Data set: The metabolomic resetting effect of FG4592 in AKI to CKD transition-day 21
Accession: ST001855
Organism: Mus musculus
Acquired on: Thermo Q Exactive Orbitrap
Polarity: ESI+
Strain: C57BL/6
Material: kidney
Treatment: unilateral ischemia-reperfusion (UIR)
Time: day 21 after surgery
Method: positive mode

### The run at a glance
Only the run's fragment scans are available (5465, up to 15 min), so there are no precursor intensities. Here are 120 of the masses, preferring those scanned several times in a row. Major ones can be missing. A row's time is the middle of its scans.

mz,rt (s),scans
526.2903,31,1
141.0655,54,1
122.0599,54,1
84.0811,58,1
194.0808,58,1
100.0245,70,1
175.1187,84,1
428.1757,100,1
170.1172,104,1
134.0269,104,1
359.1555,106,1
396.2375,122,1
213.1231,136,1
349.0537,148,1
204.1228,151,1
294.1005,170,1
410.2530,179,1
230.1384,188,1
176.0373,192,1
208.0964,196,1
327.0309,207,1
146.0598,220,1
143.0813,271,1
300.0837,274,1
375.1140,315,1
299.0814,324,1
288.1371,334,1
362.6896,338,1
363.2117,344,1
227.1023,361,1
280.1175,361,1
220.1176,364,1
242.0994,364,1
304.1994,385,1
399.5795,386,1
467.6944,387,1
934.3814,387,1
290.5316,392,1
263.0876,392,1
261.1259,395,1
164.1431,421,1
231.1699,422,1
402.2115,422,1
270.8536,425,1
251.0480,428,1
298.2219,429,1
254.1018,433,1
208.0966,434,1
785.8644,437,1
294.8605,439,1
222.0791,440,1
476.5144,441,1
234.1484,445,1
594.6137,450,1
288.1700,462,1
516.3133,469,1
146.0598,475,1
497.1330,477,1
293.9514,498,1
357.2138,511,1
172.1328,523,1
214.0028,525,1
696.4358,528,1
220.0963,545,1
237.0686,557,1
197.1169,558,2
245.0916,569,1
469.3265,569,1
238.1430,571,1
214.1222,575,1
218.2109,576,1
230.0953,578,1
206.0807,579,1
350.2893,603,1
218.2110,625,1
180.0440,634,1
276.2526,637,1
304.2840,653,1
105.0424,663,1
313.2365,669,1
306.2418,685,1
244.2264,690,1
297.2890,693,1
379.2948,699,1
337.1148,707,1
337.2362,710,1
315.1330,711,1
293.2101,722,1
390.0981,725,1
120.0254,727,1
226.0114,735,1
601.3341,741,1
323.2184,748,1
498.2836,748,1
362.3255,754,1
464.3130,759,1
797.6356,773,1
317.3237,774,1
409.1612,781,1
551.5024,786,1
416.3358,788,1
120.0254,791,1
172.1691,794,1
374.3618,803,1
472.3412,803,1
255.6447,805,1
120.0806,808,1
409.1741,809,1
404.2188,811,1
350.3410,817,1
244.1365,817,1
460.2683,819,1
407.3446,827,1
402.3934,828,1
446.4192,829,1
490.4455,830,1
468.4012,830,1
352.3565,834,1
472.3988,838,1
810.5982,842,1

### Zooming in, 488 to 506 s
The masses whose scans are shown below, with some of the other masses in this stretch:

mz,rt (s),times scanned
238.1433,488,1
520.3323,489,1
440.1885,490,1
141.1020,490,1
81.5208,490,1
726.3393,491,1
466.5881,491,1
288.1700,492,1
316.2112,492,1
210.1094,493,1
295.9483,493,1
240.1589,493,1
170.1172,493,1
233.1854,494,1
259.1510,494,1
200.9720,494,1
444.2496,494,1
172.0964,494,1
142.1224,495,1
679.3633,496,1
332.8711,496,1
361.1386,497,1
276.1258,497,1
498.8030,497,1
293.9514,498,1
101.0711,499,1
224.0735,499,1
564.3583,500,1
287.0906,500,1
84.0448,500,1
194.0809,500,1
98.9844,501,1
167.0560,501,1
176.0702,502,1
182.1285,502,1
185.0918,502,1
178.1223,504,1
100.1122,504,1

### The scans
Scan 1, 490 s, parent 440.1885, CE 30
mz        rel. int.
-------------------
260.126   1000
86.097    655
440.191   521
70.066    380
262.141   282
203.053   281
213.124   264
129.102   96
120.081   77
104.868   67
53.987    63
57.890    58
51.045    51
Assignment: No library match. No confident formula. Mass differences fit C6H12O6 to 260.126. Low-mass fragments fit 129.102 C6H13N2O+, 120.081 C8H10N+, 86.097 C5H12N+, 70.066 C4H8N+. Commonly read as 86.097 (leucine or isoleucine immonium), 70.066 (proline immonium), though other structures fit.

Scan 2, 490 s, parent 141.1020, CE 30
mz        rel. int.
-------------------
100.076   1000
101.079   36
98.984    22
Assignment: The ion is C7H13N2O+.
Peak assignments:
100.076 = C5H10NO+

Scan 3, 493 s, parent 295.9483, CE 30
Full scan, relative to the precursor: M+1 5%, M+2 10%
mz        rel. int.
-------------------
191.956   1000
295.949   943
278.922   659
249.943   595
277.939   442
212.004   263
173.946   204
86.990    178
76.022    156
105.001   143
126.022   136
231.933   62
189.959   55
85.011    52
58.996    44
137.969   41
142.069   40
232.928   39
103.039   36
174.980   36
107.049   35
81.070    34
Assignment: Reads as inorganic or metal-containing ion.

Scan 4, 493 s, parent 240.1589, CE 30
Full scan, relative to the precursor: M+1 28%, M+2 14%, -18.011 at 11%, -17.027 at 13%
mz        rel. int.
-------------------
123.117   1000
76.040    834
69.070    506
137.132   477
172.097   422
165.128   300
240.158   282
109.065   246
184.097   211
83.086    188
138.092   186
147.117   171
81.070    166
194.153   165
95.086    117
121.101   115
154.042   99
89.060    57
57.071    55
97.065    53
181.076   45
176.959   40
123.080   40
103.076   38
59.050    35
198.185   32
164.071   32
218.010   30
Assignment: C13H22NO3+; most likely C13H21NO3 as [M+H]+. No structure assigned. Likely class: Carboxylic acids and derivatives.
Peak assignments:
57.071 = C4H9+
69.070 = C5H9+
76.040 = C2H6NO2+
81.070 = C6H9+
83.086 = C6H11+
95.086 = C7H11+
97.065 = C6H9O+
109.065 = C7H9O+
121.101 = C9H13+
123.080 = C8H11O+
123.117 = C9H15+
137.132 = C10H17+
138.092 = C8H12NO+
147.117 = C11H15+
165.128 = C11H17O+
172.097 = C8H14NO3+
184.097 = C9H14NO3+
194.153 = C12H20NO+
240.158 = C13H22NO3+ precursor
Chance of each structure for C13H21NO3 [M+H]+:
0.10 CC(C)=CCCC(C)=CCC(=O)NCC(=O)O (in silico)
0.04 C=C(C)C(CC=C(C)C)CC(=O)NCC(=O)O (in silico)
0.86 something else

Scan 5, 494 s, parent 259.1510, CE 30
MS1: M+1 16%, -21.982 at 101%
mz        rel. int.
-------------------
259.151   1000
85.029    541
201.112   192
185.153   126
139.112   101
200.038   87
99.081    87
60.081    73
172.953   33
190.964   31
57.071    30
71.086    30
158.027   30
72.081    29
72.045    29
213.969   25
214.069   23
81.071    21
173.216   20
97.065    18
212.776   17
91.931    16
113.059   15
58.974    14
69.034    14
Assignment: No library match. No confident formula. Low-mass fragments fit 71.086 C5H11+, 60.081 C3H10N+.

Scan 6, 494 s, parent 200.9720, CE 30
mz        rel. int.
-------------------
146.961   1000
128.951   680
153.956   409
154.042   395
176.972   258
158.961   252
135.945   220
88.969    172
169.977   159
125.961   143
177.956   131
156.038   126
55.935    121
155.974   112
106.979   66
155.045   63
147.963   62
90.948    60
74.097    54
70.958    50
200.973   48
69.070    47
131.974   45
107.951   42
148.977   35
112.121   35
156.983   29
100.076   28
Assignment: Reads as inorganic or metal-containing ion. The spectrum may be mixed.

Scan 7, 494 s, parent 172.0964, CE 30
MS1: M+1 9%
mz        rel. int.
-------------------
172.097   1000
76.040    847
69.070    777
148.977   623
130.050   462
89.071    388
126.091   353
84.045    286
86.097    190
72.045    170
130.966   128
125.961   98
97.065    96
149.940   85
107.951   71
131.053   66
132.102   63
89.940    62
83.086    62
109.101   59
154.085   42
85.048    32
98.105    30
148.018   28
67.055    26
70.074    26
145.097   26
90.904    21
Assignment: The ion is C8H14NO3+. Likely class: Carboxylic acids and derivatives. May be an in-source fragment.
Peak assignments:
69.070 = C5H9+
72.045 = C3H6NO+
76.040 = C2H6NO2+
83.086 = C6H11+
84.045 = C4H6NO+
86.097 = C5H12N+
97.065 = C6H9O+
126.091 = C7H12NO+
130.050 = C5H8NO3+
172.097 = C8H14NO3+ precursor

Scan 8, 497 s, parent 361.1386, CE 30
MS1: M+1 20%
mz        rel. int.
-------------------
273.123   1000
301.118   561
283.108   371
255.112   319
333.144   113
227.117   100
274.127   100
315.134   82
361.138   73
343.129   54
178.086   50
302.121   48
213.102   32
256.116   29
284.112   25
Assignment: C18H21N2O6+; most likely C18H20N2O6 as [M+H]+. No structure assigned.
Peak assignments:
178.086 = C10H12NO2+
255.112 = C15H15N2O2+
273.123 = C15H17N2O3+
283.108 = C16H15N2O3+
301.118 = C16H17N2O4+
315.134 = C17H19N2O4+
333.144 = C17H21N2O5+
343.129 = C18H19N2O5+
361.138 = C18H21N2O6+ precursor
Chance of each structure for C18H20N2O6 [M+H]+:
0.09 CC1=C(CCC(=O)O)C(=Cc2[nH]c(C=O)c(C)c2CCC(=O)O)NC1=O (in silico)
0.03 Cc1c(-c2[nH]c(C=O)c(CCC(=O)O)c2C)[nH]c(C=O)c1CCC(=O)O (in silico)
0.03 Cc1c(C=O)[nH]c(-c2[nH]c(C=O)c(C)c2CCC(=O)O)c1CCC(=O)O (in silico)
0.85 something else

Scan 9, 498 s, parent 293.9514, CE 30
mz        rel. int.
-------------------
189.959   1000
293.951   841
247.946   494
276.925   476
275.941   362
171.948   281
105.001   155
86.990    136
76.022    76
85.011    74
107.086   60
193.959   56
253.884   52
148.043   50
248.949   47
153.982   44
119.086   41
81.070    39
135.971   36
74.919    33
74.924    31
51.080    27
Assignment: Reads as inorganic or metal-containing ion.

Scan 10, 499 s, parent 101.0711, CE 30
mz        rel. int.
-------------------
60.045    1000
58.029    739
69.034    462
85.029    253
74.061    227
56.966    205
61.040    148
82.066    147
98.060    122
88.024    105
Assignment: The ion is C4H9N2O+.
Peak assignments:
58.029 = C2H4NO+
60.045 = C2H6NO+
74.061 = C3H8NO+

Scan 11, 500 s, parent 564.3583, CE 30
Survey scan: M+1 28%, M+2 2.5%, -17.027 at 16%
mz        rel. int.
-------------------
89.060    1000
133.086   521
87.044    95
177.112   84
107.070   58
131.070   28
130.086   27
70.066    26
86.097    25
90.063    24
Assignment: C24H50O13, [M+NH4]+: dodecaethylene glycol or an isomer (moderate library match). OCCOCCOCCOCCOCCOCCOCCOCCOCCOCCOCCOCCO. Class: Organic oxygen compounds / Organooxygen compounds.
Peak assignments:
87.044 = C4H7O2+
89.060 = C4H9O2+
131.070 = C6H11O3+
133.086 = C6H13O3+
177.112 = C8H17O4+

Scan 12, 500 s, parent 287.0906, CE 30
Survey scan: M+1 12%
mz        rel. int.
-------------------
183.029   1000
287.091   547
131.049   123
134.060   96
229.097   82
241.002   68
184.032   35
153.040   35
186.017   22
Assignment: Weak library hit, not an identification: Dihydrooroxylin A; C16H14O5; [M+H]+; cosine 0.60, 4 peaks. Ranked ion formulas (unconfirmed): C16H15O5+ 0.86. If right, neutral C16H14O5, [M+H]+. Assuming C16H15O5+: assigned ions: 183.029 C8H7O5+, 131.049 C9H7O+.

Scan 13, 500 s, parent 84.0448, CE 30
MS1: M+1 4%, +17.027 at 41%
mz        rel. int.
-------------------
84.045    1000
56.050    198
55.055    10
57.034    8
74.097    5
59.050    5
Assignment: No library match. No confident formula. Mass differences fit CO to 56.050.

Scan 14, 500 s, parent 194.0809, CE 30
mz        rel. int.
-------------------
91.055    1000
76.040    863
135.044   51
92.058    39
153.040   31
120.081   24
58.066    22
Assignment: Phenylacetylglycine, O=C(O)CNC(=O)Cc1ccccc1; C10H11NO3, [M+H]+. No standard was run. Likely class: Carboxylic acids and derivatives.
Peak assignments:
76.040 = C2H6NO2+
91.055 = C7H7+ benzyl/tropylium
135.044 = C8H7O2+
Chance of each structure for C10H11NO3 [M+H]+:
0.93 Phenylacetylglycine, O=C(O)CNC(=O)Cc1ccccc1
0.07 something else

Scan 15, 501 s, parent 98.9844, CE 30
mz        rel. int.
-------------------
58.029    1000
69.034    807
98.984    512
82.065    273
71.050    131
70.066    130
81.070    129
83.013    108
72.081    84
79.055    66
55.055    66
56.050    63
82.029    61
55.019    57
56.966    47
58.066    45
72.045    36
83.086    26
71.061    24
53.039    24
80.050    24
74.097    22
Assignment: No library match. No confident formula. The spectrum may be mixed.

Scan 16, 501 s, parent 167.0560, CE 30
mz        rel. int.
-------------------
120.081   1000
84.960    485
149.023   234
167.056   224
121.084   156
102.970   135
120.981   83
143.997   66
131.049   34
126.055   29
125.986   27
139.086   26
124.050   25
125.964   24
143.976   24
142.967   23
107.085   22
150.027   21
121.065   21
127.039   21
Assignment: Tentative composition C6H7N4O2+. The call may need more than this one scan. Much of the strong signal is not assigned to this ion. The spectrum may be mixed.

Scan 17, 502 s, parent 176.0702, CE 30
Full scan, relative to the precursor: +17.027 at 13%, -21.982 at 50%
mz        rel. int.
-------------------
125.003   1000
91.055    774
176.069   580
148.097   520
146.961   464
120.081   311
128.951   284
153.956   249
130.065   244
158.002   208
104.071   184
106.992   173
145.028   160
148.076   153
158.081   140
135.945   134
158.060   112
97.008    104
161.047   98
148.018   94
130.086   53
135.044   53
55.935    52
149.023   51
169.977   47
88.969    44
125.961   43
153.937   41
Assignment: The ion is C10H10NO2+. This ion alone may not settle the call.

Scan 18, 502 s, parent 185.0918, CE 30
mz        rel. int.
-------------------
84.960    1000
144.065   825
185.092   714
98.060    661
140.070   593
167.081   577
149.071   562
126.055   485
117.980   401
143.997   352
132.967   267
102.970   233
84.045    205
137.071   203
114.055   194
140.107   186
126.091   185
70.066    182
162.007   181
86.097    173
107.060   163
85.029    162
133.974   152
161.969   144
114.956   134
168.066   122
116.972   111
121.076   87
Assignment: The ion is C8H13N2O3+. The spectrum may be mixed.
Peak assignments:
70.066 = C4H8N+
84.045 = C4H6NO+
85.029 = C4H5O2+
86.097 = C5H12N+
98.060 = C5H8NO+
107.060 = C6H7N2+
114.055 = C5H8NO2+
121.076 = C7H9N2+
126.055 = C6H8NO2+
126.091 = C7H12NO+
137.071 = C7H9N2O+
140.070 = C7H10NO2+
144.065 = C6H10NO3+
149.071 = C8H9N2O+
167.081 = C8H11N2O2+
168.066 = C8H10NO3+
185.092 = C8H13N2O3+ precursor

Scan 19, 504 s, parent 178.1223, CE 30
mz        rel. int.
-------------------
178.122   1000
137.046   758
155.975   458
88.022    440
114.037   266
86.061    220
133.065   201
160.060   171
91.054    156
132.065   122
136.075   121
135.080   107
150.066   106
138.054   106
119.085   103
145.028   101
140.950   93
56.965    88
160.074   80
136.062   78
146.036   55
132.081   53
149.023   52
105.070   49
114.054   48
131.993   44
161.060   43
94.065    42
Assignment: Tentative composition C11H16NO+. The call may need more than this one scan. The spectrum may be mixed.

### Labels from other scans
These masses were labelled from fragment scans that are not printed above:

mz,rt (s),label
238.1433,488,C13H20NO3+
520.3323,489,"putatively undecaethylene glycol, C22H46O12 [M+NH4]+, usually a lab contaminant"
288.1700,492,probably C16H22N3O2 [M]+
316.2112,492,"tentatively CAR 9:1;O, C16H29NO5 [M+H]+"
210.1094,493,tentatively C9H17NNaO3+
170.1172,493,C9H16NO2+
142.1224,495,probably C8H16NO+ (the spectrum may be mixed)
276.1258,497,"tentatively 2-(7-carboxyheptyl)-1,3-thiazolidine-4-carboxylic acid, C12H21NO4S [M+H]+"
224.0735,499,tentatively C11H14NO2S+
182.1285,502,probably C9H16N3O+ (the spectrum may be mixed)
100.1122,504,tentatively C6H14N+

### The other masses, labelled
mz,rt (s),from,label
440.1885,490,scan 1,no label
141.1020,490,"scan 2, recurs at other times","C7H13N2O+ (perhaps background, or a peak's tail)"
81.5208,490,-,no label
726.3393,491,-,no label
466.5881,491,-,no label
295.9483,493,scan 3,probably an inorganic or metal-containing ion
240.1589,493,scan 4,probably C13H21NO3 [M+H]+
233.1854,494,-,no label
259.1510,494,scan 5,no label
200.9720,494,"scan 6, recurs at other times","probably an inorganic or metal-containing ion (perhaps background, or a peak's tail)"
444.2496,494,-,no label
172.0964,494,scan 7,C8H14NO3+
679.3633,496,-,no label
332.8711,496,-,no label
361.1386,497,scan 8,probably C18H20N2O6 [M+H]+
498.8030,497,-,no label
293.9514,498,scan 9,probably an inorganic or metal-containing ion
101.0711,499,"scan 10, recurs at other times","C4H9N2O+ (perhaps background, or a peak's tail)"
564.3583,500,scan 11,"tentatively dodecaethylene glycol or an isomer, C24H50O13 [M+NH4]+, usually a lab contaminant"
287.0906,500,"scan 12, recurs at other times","no label (perhaps background, or a peak's tail)"
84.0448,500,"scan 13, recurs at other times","no label (perhaps background, or a peak's tail)"
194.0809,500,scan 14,"Phenylacetylglycine, C10H11NO3 [M+H]+"
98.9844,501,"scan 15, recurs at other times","no label (perhaps background, or a peak's tail)"
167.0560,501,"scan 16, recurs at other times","tentatively C6H7N4O2+ (the spectrum may be mixed) (perhaps background, or a peak's tail)"
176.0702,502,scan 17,probably C10H10NO2+
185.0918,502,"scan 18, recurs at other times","C8H13N2O3+ (the spectrum may be mixed) (perhaps background, or a peak's tail)"
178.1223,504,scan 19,tentatively C11H16NO+ (the spectrum may be mixed)